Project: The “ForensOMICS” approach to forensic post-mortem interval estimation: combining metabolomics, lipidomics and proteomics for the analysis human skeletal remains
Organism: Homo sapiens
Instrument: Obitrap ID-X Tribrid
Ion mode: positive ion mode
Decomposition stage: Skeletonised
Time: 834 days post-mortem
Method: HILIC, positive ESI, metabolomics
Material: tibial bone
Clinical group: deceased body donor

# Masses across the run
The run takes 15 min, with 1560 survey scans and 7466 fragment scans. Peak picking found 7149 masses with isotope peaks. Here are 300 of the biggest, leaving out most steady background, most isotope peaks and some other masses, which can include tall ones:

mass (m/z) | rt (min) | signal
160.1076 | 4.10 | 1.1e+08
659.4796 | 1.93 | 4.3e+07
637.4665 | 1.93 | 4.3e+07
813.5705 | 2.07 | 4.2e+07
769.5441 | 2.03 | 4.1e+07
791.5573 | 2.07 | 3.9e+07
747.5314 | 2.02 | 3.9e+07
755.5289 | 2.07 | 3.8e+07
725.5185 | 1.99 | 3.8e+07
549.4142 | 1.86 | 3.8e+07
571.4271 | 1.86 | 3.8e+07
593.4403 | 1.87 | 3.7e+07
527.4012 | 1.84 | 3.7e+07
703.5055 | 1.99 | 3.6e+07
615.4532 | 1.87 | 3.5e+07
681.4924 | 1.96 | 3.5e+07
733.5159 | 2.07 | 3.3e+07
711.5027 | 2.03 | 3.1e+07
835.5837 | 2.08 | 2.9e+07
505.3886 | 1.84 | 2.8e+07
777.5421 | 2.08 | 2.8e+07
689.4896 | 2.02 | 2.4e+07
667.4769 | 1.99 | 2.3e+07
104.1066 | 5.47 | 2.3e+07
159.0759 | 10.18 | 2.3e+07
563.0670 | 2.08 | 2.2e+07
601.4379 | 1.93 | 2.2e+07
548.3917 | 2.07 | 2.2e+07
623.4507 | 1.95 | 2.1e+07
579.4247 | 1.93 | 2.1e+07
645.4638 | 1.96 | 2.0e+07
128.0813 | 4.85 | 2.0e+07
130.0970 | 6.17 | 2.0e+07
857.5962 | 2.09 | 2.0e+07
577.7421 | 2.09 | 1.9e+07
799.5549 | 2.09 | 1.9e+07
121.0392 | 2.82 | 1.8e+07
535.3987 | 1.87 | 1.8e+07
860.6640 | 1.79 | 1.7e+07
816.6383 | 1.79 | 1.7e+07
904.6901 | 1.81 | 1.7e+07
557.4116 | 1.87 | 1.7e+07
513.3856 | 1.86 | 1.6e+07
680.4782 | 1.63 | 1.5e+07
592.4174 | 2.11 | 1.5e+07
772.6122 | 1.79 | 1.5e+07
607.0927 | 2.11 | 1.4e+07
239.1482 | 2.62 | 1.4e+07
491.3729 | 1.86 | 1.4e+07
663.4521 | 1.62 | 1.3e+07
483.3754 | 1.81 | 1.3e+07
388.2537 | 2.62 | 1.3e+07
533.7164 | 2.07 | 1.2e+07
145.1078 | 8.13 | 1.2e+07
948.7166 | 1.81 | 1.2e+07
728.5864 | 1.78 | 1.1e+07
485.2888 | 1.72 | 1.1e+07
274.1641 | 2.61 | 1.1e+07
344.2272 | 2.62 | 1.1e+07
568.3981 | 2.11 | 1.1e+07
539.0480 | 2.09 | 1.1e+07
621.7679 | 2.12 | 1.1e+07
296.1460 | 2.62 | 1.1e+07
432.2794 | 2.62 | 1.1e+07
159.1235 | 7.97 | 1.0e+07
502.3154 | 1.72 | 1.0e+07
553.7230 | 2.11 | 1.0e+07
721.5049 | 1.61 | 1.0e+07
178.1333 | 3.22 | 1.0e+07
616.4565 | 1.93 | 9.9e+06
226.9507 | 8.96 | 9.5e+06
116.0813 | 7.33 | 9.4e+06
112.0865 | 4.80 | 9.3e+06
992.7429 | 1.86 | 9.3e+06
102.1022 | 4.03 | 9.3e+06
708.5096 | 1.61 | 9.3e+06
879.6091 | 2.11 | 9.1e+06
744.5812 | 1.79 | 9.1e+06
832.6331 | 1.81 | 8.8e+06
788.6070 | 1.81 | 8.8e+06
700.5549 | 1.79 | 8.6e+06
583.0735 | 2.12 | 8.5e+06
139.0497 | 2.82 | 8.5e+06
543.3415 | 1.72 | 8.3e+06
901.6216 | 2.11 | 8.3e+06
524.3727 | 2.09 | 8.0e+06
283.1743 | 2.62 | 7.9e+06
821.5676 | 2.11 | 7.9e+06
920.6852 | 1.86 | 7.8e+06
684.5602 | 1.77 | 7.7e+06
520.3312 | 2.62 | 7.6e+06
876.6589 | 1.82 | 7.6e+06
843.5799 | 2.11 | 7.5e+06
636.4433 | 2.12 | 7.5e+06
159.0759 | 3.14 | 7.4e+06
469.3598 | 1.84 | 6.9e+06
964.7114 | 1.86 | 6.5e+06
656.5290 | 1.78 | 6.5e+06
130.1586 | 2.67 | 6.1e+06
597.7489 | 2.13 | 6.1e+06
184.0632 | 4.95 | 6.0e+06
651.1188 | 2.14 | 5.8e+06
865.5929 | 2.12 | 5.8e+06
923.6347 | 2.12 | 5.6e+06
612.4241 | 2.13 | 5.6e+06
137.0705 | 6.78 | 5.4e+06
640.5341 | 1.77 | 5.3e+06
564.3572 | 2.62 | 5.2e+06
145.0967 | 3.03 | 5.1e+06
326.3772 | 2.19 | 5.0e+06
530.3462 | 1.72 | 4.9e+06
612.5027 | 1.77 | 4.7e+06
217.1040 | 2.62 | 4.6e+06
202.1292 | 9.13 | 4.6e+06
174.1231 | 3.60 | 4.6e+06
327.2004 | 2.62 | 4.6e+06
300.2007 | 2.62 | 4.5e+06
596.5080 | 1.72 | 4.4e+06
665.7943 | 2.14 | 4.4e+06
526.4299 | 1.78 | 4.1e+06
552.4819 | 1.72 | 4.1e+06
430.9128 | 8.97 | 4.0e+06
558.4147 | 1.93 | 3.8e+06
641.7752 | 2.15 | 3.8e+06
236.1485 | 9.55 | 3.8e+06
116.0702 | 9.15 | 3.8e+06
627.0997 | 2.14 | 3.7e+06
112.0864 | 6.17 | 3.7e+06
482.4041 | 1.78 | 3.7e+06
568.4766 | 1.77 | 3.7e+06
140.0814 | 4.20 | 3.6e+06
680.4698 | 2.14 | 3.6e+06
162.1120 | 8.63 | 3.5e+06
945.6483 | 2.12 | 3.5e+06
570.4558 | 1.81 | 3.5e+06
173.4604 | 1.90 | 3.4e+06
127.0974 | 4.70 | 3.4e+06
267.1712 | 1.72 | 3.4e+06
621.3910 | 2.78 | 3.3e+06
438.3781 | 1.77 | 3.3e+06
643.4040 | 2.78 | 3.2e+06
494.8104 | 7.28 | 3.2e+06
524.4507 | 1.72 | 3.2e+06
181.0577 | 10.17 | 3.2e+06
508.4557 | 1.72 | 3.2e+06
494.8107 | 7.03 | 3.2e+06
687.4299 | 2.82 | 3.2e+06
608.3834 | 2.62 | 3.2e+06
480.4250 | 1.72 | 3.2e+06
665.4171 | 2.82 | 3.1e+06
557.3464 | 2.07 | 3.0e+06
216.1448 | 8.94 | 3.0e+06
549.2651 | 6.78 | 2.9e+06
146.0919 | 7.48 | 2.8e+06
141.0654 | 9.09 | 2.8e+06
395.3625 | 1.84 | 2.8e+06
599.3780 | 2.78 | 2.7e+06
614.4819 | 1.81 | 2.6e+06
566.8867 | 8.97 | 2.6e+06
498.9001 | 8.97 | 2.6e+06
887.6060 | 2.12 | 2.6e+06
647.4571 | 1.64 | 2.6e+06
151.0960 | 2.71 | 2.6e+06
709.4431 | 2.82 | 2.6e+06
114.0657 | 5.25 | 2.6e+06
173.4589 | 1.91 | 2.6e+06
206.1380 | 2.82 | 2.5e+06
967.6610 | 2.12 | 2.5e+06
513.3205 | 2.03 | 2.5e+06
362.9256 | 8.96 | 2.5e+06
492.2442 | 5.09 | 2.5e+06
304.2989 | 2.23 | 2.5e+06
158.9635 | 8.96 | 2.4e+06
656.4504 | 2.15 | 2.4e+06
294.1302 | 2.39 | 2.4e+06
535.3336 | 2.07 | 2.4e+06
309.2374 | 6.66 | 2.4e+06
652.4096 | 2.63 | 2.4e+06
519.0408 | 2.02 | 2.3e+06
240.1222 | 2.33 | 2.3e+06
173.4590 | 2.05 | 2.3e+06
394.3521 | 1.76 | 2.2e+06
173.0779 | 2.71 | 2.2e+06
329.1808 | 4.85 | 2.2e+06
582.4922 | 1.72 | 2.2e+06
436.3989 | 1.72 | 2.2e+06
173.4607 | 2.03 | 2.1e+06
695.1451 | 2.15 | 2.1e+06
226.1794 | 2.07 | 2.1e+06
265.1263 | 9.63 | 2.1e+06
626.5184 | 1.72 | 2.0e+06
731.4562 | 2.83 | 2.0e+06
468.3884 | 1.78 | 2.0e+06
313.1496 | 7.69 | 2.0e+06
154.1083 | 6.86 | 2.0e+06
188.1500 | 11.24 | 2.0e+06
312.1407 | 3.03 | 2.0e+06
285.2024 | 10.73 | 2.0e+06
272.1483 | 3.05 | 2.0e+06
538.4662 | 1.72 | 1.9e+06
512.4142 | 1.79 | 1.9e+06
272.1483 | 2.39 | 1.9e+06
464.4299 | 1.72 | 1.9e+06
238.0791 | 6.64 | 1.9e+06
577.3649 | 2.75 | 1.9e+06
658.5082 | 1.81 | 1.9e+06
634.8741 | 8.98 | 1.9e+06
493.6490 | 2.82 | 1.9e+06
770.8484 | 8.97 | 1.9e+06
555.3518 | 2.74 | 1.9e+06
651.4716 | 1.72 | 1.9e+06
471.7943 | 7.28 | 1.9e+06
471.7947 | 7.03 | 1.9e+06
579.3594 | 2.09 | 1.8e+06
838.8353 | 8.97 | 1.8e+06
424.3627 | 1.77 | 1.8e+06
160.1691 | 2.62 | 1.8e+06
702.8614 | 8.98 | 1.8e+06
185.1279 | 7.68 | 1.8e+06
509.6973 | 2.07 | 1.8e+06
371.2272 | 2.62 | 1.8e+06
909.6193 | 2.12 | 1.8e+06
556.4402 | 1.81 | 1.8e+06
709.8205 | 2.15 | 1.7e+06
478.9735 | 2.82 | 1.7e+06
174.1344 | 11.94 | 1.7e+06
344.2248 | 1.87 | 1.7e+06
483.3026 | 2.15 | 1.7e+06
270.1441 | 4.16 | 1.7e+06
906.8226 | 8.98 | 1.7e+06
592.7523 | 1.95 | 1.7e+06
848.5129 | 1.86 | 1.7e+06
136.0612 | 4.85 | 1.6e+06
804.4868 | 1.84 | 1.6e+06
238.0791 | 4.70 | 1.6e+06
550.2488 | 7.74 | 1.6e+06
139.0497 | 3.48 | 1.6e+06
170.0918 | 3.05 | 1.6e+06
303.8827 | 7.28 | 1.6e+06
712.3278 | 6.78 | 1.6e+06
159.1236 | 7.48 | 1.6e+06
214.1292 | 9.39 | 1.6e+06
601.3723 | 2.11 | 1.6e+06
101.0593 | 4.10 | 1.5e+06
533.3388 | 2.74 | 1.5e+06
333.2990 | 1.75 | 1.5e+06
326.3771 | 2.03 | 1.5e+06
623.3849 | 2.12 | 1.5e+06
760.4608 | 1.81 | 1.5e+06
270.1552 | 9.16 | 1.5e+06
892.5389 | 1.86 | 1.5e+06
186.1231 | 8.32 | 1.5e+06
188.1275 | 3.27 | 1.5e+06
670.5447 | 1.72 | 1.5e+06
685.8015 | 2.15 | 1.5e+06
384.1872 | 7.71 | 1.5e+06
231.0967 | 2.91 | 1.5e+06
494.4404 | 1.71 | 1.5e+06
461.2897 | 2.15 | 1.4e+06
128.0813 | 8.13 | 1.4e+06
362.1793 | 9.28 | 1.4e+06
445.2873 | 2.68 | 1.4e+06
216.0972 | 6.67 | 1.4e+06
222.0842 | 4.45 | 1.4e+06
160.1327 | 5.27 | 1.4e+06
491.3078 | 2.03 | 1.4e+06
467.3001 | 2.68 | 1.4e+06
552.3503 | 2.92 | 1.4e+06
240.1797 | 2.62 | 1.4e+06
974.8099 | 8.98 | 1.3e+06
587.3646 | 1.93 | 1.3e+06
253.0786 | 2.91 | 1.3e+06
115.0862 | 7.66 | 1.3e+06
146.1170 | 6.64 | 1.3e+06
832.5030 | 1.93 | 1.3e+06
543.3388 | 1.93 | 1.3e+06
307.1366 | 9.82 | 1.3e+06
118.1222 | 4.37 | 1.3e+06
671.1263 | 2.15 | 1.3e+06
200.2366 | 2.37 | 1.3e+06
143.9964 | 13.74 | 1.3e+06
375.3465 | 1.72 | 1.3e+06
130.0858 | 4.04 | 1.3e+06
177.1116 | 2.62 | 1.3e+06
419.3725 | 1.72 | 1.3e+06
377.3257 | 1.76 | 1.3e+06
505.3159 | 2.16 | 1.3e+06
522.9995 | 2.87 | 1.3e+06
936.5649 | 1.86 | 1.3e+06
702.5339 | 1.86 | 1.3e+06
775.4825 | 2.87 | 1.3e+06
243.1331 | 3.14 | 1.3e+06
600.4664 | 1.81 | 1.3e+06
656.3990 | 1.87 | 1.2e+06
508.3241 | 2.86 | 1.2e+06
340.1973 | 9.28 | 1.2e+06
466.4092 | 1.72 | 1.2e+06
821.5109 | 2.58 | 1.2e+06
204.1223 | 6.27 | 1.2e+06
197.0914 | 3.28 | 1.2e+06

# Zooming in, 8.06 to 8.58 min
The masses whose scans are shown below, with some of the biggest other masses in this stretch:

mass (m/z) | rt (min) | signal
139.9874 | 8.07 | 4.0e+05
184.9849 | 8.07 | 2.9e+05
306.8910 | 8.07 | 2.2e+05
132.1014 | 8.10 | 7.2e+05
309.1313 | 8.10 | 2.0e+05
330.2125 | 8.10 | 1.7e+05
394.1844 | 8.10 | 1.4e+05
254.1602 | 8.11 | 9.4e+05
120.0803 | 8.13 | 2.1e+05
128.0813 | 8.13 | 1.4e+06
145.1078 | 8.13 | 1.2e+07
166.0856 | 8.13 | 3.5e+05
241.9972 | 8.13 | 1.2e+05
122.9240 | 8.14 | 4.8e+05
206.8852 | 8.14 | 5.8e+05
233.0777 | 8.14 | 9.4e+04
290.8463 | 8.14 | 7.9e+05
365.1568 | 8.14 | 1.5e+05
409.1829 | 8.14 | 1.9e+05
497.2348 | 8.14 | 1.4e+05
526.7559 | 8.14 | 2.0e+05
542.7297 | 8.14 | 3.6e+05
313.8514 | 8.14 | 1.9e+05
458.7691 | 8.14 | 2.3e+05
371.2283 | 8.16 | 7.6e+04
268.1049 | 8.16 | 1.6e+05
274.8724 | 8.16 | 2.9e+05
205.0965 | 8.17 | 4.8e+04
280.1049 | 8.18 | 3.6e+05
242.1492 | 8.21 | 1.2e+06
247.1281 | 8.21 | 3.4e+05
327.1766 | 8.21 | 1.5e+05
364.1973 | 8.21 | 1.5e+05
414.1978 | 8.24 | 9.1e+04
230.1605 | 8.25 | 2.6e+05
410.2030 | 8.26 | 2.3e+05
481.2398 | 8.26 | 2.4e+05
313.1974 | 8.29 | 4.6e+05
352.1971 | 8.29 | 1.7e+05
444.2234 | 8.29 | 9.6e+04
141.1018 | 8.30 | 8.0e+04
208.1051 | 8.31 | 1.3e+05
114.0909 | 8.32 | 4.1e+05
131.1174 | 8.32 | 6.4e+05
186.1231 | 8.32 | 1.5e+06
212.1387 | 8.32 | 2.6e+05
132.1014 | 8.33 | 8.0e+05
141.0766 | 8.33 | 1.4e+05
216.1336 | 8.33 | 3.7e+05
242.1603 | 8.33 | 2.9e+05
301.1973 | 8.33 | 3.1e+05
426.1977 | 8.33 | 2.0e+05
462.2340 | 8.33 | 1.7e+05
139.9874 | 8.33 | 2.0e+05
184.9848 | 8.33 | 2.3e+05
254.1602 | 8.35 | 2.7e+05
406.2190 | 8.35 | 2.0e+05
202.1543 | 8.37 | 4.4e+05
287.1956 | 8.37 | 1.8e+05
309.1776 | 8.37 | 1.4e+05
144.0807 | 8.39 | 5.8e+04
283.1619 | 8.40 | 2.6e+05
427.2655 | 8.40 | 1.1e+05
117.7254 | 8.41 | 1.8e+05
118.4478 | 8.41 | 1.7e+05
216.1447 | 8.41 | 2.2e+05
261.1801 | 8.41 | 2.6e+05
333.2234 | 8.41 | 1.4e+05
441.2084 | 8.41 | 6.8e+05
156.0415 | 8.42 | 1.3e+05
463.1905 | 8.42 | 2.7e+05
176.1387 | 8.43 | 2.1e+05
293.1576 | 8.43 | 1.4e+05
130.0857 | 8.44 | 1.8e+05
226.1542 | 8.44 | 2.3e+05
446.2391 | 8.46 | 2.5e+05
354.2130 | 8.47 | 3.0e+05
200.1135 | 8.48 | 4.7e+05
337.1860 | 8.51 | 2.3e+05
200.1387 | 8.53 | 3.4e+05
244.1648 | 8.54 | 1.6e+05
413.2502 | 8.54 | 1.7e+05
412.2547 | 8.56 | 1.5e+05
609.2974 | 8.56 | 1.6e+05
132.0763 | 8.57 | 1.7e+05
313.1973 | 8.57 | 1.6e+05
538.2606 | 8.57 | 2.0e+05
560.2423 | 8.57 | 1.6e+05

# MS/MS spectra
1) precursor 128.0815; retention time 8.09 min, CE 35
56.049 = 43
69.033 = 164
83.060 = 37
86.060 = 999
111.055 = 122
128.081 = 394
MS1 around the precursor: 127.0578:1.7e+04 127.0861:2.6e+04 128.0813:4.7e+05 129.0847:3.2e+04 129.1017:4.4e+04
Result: Fragment formulas: 86.060 C4H8NO+, 69.033 C4H5O+. Composition C5H10N3O+; not identified further. (p = 1.00)

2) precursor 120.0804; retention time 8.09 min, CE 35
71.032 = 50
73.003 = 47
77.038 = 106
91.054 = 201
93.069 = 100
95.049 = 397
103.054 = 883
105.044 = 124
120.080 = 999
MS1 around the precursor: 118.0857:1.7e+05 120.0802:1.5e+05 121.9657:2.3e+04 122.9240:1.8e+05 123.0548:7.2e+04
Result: Composition C8H10N+; not identified further. May be an in-source fragment. (p = 1.00)

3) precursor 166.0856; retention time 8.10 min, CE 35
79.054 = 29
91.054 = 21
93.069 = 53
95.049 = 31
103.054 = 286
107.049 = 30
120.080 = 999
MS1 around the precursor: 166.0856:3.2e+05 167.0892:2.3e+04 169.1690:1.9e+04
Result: Fragments: 120.080 C8H10N+, 103.054 C8H7+, 93.069 C7H9+. C9H11NO2, seen as [M+H]+. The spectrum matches Phenylalanine, NC(Cc1ccccc1)C(=O)O (MSI level 2). Stereochemistry is not determined. Class: Carboxylic acids and derivatives.

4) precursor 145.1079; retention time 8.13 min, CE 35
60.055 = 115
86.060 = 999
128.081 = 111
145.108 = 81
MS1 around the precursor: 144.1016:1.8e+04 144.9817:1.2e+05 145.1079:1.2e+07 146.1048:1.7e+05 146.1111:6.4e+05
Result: Assigned ions: 128.081 C5H10N3O+, 86.060 C4H8NO+. [M+H]+ of C5H12N4O, probably 4-guanidinobutanamide, NC(=O)CCCN=C(N)N. (p = 0.82).
Chance of each structure for C5H12N4O [M+H]+: 82% 4-guanidinobutanamide, NC(=O)CCCN=C(N)N; 18% not listed

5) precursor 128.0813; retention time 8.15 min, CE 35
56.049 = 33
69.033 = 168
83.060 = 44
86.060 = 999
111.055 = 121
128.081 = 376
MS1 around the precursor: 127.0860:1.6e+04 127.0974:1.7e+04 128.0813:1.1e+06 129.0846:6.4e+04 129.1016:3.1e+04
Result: Elutes with scan 4, and together they fit one molecule, C5H12N4O, as [M+H]+ there and [M+H-NH3]+ here. The ion is then C5H10N3O+.

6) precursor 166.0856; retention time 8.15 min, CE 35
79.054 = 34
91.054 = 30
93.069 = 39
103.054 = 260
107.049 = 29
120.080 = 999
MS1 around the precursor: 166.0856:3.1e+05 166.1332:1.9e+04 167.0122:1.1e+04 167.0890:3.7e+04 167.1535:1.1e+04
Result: [M+H]+, C9H11NO2, c1ccccc1CC(N)C(=O)O, Phenylalanine [level 2]. Belongs to Organic acids and derivatives / Carboxylic acids and derivatives.

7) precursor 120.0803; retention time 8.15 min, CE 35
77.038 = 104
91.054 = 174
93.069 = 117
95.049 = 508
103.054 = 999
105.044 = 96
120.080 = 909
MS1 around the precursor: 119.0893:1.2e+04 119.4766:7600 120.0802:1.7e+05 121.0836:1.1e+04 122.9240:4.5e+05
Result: Comes out with scan 3, whose fragments include this mass, so it may be a piece broken off in the ion source. From this scan alone: Fragment formulas: 103.054 C8H7+, 93.069 C7H9+, 91.054 C7H7+, 77.038 C6H5+. Composition C8H10N+; not identified further. May be an in-source fragment. (p = 1.00)

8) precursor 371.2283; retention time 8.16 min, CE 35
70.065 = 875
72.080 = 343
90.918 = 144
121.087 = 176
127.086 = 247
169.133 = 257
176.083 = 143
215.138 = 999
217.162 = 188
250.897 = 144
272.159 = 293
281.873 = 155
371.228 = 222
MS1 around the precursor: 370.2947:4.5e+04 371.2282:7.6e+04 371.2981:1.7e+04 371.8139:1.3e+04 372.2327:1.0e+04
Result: Ion C17H31N4O5+, likely [M+H]+ of C17H30N4O5; structure open. (p = 0.92). Likely class: Polypeptides.
Chance of each structure for C17H30N4O5 [M+H]+: 21% CC(C)C(NC(=O)C1CCCN1C(=O)C(NC(=O)CN)C(C)C)C(=O)O (in silico); 79% not listed

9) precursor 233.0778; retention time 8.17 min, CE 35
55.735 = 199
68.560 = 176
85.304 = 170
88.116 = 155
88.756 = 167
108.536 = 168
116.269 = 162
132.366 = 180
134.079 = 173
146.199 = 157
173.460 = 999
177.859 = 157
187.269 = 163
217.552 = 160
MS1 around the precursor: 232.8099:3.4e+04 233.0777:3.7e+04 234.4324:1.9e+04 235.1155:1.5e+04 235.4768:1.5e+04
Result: Tentative composition C11H14NaO4+. Some main peaks are unassigned, so the spectrum may be mixed.

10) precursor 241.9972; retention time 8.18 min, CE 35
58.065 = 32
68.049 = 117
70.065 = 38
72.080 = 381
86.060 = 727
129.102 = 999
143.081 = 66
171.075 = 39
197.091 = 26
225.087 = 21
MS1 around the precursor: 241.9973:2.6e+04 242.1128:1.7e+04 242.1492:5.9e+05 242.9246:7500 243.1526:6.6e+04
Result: Unknown. The spectrum may be mixed.

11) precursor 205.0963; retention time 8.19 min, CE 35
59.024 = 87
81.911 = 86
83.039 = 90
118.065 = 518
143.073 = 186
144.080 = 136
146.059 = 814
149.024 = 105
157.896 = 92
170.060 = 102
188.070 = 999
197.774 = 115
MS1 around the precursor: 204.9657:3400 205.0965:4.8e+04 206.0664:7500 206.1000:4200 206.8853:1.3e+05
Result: The precursor loses H3N (ammonia) to 188.070. [M+H]+ of C11H12N2O2. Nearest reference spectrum Tryptophan, NC(Cc1c[nH]c2ccccc12)C(=O)O; the fit is partial, so an isomer is as likely. Could also be O=C(O)CNCc1c[nH]c2ccccc12. Compound class: Indoles and derivatives.

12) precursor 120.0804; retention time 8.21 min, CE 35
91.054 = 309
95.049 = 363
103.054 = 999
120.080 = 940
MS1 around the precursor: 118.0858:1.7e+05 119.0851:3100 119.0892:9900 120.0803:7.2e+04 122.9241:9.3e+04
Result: Elutes with scan 3, whose fragments include this mass, so it may be a piece broken off in the ion source. From this scan alone: Composition C8H10N+; not identified further. May be an in-source fragment. (p = 1.00)

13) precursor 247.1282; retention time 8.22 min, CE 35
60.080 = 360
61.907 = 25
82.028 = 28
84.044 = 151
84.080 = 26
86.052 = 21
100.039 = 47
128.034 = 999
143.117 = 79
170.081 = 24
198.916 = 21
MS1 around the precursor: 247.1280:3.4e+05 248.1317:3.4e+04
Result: Peaks explained: 128.034 C5H6NO3+, 84.044 C4H6NO+, 60.080 C3H10N+. Tentative composition C10H19N2O5+. (p = 0.80)

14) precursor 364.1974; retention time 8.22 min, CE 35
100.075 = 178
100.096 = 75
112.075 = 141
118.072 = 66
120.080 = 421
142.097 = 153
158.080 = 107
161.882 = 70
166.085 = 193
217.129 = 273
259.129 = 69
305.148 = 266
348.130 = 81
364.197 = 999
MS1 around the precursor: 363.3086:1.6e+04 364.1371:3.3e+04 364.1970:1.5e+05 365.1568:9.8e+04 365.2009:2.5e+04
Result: No annotation.

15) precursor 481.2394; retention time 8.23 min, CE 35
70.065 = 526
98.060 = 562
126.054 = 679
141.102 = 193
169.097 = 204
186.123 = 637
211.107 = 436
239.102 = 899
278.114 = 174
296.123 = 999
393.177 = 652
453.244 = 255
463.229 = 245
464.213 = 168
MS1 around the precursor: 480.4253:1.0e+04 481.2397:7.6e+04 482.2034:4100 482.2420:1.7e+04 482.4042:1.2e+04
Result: Assigned product ions: 296.123 C13H18N3O5+, 239.102 C11H15N2O4+, 126.054 C6H8NO2+. Ion C21H33N6O7+, likely [M+H]+ of C21H32N6O7; structure open. (p = 0.91).
Chance of each structure for C21H32N6O7 [M+H]+: 22% CC(NC(=O)C1CCCN1C(=O)CNC(=O)C1CC(O)CN1C(=O)C1CCCN1C=O)C(N)=O (in silico); 78% not listed

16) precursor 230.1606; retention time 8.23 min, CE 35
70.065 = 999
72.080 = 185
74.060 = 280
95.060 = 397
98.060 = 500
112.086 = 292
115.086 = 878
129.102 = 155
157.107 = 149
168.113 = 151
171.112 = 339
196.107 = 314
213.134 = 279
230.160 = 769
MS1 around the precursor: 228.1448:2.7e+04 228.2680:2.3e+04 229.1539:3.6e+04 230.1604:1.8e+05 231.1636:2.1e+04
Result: Ion C9H20N5O2+, likely [M+H]+ of C9H19N5O2; structure open. (p = 0.98). Likely class: Carboxylic acids and derivatives.
Chance of each structure for C9H19N5O2 [M+H]+: 30% 2-amino-5-(diaminomethylideneamino)-N-propanoylpentanamide, CCC(=O)NC(=O)C(N)CCCN=C(N)N; 7% CCC(=O)NC(CCCN=C(N)N)C(N)=O (in silico); 3% CC(=O)CNC(=O)C(N)CCCN=C(N)N; 60% not listed

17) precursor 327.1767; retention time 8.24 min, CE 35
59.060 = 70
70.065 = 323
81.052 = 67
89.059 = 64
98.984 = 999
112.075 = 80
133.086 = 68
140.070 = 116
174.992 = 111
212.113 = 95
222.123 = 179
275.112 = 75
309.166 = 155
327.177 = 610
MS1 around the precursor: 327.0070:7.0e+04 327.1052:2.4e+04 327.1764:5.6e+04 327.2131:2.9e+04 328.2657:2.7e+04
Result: Unknown. The spectrum may be mixed.

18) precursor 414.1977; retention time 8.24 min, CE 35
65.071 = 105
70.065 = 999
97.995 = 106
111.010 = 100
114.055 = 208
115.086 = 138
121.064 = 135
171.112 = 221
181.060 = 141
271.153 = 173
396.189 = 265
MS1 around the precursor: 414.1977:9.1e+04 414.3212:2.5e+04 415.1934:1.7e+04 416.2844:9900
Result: Unknown.

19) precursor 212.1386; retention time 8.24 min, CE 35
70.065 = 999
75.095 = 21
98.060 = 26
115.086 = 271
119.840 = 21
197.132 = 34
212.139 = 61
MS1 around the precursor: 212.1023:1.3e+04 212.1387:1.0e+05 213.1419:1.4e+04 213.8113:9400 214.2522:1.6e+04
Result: Ion C10H18N3O2+, likely [M+H]+ of C10H17N3O2; structure open. (p = 0.98) Likely class: Carboxylic acids and derivatives.

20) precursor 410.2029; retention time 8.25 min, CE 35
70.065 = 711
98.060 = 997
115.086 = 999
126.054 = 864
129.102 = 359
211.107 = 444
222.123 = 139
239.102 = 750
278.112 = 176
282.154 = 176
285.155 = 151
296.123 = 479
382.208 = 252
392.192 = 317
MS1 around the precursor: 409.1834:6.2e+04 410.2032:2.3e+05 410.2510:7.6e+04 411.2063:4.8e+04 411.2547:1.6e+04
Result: Tentative composition C18H28N5O6+. (p = 0.61).
Chance of each structure for C18H27N5O6 [M+H]+: 14% NC(=O)C1CCCN1C(=O)CNC(=O)C1CC(O)CN1C(=O)C1CCCN1C=O (in silico); 86% not listed

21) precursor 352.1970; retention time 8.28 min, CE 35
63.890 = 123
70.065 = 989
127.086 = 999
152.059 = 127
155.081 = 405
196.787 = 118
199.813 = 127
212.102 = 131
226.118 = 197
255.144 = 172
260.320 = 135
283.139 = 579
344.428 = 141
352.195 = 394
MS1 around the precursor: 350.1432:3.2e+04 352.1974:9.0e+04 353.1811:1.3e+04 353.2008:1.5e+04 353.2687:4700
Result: Tentative composition C16H26N5O4+. (p = 0.73)

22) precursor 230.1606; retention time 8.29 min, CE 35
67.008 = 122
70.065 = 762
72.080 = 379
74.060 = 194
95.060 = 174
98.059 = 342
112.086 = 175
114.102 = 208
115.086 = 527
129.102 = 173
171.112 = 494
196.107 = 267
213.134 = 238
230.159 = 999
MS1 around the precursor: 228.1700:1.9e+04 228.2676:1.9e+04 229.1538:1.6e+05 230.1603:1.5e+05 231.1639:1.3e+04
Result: Assigned ions: 171.112 C8H15N2O2+, 115.086 C5H11N2O+, 72.080 C4H10N+, 70.065 C4H8N+. Ion C9H20N5O2+, likely [M+H]+ of C9H19N5O2; structure open. (p = 0.97). Likely class: Carboxylic acids and derivatives.
Chance of each structure for C9H19N5O2 [M+H]+: 30% 2-amino-5-(diaminomethylideneamino)-N-propanoylpentanamide, CCC(=O)NC(=O)C(N)CCCN=C(N)N; 7% CCC(=O)NC(CCCN=C(N)N)C(N)=O (in silico); 3% CC(=O)CNC(=O)C(N)CCCN=C(N)N; 60% not listed

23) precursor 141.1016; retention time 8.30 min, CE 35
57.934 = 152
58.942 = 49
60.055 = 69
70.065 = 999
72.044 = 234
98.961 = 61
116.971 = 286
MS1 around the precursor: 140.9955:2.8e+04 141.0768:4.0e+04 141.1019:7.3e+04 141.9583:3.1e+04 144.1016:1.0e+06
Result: Ion C7H13N2O+, likely [M+H]+ of C7H12N2O; structure open. (p = 0.85) The spectrum may be mixed.
Chance of each structure for C7H12N2O [M+H]+: 11% N-pyrrolidin-2-ylprop-2-enamide, C=CC(=O)NC1CCCN1; 89% not listed

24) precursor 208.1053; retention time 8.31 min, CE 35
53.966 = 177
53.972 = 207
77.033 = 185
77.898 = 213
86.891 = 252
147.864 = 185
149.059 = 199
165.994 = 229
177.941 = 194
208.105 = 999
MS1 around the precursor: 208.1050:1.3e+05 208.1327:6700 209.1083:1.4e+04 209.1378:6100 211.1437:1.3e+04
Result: Composition C8H15N3NaO2+; not identified further. Another ion of the same compound would help confirm this. Some main peaks are unassigned, so the spectrum may be mixed.

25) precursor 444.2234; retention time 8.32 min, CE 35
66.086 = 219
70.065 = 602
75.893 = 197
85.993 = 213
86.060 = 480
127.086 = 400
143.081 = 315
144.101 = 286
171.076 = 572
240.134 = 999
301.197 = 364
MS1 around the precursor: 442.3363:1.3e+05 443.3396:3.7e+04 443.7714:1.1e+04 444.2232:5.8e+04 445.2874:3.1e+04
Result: Unassigned.

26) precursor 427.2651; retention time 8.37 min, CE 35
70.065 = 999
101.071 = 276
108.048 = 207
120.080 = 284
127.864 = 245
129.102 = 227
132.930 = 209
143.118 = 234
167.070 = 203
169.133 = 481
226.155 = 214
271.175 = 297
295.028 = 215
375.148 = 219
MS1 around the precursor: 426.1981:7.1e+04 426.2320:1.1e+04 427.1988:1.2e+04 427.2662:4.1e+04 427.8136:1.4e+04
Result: Unknown.

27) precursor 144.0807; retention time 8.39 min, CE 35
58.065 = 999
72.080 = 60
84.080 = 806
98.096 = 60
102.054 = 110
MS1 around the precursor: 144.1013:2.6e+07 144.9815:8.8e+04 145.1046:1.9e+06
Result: Tentative composition C10H10N+. The spectrum may be mixed.

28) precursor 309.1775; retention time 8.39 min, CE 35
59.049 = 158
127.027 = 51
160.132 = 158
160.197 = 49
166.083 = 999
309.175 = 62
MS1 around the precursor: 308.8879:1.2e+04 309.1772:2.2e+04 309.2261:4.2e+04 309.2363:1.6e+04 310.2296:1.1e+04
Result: Fragment formulas: 166.083 C7H13NNaO2+, 160.132 C8H18NO2+, 59.049 C3H7O+. Tentative composition C14H26N2NaO4+. (p = 0.57) The spectrum may be mixed.

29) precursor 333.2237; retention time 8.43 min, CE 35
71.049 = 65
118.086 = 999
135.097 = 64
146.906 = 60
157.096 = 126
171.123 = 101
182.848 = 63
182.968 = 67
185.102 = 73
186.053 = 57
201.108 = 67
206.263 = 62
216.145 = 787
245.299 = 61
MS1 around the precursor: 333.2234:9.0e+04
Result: Unknown.

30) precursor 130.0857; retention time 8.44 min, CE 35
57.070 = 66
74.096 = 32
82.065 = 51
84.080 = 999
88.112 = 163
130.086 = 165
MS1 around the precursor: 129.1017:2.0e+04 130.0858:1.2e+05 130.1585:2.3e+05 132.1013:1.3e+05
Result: Fragments: 84.080 C5H10N+, 82.065 C5H8N+, 57.070 C4H9+. Ion C6H12NO2+, likely [M+H]+ of C6H11NO2; structure open. (p = 0.90) The spectrum may be mixed.
Chance of each structure for C6H11NO2 [M+H]+: 14% N-Methyl-L-proline, CN1CCCC1C(=O)O; 86% not listed

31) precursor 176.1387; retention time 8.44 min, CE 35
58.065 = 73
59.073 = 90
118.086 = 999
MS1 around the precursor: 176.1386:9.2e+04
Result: Tentative composition C7H18N3O2+. (p = 0.84)

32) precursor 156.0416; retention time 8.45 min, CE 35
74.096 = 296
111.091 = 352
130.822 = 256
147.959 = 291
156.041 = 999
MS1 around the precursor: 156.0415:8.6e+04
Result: Composition C3H11NO4P+; not identified further. A better scan would help confirm this. Some main peaks are unassigned, so the spectrum may be mixed.

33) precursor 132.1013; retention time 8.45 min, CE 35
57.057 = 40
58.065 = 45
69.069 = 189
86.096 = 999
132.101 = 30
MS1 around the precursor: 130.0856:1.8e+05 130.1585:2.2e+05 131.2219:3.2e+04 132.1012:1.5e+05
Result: Ion C6H14NO2+, likely [M+H]+ of C6H13NO2; structure open. (p = 0.99). Likely class: Carboxylic acids and derivatives.
Chance of each structure for C6H13NO2 [M+H]+: 36% Isoleucine, CCC(C)C(N)C(=O)O; 64% not listed

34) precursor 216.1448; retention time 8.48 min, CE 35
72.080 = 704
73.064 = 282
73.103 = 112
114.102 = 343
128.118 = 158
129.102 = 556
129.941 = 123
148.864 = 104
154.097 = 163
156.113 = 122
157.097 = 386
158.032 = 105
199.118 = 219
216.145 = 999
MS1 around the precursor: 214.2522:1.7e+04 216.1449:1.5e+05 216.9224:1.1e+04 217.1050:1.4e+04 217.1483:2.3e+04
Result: Composition C8H18N5O2+; not identified further. (p = 1.00) Likely class: Carboxylic acids and derivatives.

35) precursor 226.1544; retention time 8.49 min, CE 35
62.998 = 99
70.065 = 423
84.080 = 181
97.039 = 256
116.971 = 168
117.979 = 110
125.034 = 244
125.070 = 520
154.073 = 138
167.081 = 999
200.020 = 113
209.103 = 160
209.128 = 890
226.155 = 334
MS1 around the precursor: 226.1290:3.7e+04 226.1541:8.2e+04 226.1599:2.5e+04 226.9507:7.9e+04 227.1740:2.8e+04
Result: Composition C11H20N3O2+; not identified further. (p = 0.95)

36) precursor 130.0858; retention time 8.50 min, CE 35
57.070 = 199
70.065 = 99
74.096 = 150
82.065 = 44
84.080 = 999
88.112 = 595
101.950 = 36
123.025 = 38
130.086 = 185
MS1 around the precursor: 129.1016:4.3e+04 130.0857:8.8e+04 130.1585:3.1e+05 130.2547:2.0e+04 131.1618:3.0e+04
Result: Fragments: 84.080 C5H10N+, 74.096 C4H12N+, 57.070 C4H9+. Ion C6H12NO2+, likely [M+H]+ of C6H11NO2; structure open. (p = 0.94).
Chance of each structure for C6H11NO2 [M+H]+: 4% 2-iminohexanoic acid, CCCCC(=N)C(=O)O; 4% 2-imino-3-methylpentanoic acid, CCC(C)C(=N)C(=O)O; 3% Pipecolic acid, O=C(O)C1CCCCN1; 89% not listed

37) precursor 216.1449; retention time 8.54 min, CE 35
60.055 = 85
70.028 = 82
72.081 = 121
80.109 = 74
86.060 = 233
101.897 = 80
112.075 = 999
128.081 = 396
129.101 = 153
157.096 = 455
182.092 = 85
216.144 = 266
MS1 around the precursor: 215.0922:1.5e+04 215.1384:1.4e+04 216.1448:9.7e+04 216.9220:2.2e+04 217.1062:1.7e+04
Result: Assigned ions: 157.096 C7H13N2O2+, 112.075 C6H10NO+. Ion C8H18N5O2+, likely [M+H]+ of C8H17N5O2; structure open. (p = 0.96). Likely class: Carboxylic acids and derivatives.
Chance of each structure for C8H17N5O2 [M+H]+: 22% CC(NC(=O)CCCN=C(N)N)C(N)=O (in silico); 78% not listed

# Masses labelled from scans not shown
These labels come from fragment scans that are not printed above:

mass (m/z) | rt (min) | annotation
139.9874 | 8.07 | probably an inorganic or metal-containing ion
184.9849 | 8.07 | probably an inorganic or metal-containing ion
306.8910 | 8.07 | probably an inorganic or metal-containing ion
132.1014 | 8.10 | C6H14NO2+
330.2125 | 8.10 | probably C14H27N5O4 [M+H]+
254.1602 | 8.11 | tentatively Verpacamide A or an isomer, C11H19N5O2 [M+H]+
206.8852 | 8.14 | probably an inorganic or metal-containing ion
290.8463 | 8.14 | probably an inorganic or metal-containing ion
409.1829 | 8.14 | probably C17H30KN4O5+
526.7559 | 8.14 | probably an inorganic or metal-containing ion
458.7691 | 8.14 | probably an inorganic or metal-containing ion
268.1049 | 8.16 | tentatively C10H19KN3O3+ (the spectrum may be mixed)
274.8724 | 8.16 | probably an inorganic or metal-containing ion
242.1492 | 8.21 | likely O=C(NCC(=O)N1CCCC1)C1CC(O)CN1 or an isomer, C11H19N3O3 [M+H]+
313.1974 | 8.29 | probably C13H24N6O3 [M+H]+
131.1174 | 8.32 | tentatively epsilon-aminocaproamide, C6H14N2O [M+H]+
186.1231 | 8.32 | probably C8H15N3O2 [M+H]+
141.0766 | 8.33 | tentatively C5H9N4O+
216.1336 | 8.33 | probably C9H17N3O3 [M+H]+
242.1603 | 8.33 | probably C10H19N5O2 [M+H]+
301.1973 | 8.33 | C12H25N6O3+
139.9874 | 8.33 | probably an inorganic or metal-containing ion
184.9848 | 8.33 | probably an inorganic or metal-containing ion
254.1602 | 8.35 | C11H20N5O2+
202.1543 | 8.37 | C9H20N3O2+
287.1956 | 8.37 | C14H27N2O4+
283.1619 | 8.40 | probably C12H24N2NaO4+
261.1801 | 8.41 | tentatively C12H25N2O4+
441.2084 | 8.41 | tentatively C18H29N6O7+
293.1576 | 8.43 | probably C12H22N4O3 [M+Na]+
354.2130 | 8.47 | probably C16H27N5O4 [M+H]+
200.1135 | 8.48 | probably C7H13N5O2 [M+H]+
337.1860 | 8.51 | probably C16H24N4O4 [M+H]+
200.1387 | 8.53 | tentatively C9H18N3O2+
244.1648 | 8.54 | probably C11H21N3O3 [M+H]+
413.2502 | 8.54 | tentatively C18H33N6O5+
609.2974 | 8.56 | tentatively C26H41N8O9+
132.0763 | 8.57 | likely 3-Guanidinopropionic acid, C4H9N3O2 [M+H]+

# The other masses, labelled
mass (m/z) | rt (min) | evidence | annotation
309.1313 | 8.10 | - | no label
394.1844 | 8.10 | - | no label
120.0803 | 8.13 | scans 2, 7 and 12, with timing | C8H10N+, probably an in-source fragment of the molecule that gives 166.0856 (putatively Phenylalanine)
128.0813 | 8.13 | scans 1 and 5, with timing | probably [M+H-NH3]+ of the molecule that gives 145.1078 (likely 4-guanidinobutanamide)
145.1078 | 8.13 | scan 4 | likely 4-guanidinobutanamide, C5H12N4O [M+H]+
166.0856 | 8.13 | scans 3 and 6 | putatively Phenylalanine, C9H11NO2 [M+H]+
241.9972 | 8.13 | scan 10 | no label
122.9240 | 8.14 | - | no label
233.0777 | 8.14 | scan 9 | tentatively C11H14NaO4+ (the spectrum may be mixed)
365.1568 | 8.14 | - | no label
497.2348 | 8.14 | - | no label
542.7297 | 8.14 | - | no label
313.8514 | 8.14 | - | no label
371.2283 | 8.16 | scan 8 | probably C17H30N4O5 [M+H]+
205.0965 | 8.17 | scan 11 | tentatively Tryptophan or an isomer, C11H12N2O2 [M+H]+
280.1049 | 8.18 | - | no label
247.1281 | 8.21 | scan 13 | tentatively C10H19N2O5+
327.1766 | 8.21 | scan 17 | no label
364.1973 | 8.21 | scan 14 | no label
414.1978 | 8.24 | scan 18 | no label
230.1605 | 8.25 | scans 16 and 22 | probably C9H19N5O2 [M+H]+
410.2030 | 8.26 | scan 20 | tentatively C18H28N5O6+
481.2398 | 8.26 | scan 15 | probably C21H32N6O7 [M+H]+
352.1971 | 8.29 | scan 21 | tentatively C16H26N5O4+
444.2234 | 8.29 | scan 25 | no label
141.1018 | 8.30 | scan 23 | probably C7H12N2O [M+H]+ (the spectrum may be mixed)
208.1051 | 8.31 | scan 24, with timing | probably [M+Na]+ of the molecule that gives 186.1231 (C8H15N3O2)
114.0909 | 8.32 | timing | probably [M+H-NH3]+ of the molecule that gives 131.1174 (tentatively epsilon-aminocaproamide)
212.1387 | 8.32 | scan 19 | probably C10H17N3O2 [M+H]+
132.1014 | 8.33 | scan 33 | probably C6H13NO2 [M+H]+
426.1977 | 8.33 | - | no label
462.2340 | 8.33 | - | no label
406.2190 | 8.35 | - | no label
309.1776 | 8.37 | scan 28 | tentatively C14H26N2NaO4+ (the spectrum may be mixed)
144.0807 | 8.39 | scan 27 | tentatively C10H10N+ (the spectrum may be mixed)
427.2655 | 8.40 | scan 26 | no label
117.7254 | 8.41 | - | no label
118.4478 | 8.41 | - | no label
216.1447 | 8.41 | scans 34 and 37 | probably C8H17N5O2 [M+H]+
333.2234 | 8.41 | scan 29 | no label
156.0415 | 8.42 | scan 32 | probably C3H11NO4P+ (the spectrum may be mixed)
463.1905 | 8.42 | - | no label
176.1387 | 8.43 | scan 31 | tentatively C7H18N3O2+
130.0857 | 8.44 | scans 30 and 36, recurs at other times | probably C6H11NO2 [M+H]+ (the spectrum may be mixed) (perhaps background, or a peak's tail)
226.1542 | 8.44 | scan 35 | C11H20N3O2+
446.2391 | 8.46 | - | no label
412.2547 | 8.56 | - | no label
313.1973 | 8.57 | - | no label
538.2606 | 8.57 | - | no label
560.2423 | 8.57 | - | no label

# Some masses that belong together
- At 8.13 min, 2 masses probably come from one molecule, likely 4-guanidinobutanamide (C5H12N4O): 145.1078 [M+H]+ and 128.0813 [M+H-NH3]+.
- At 8.13 min, 2 masses probably come from one molecule, putatively Phenylalanine (C9H11NO2): 166.0856 [M+H]+ and 120.0803 fragment.
- At 8.32 min, 2 masses probably come from one molecule, tentatively epsilon-aminocaproamide (C6H14N2O): 131.1174 [M+H]+ and 114.0909 [M+H-NH3]+.
- At 8.32 min, 2 masses probably come from one molecule, C8H15N3O2: 186.1231 [M+H]+ and 208.1051 [M+Na]+.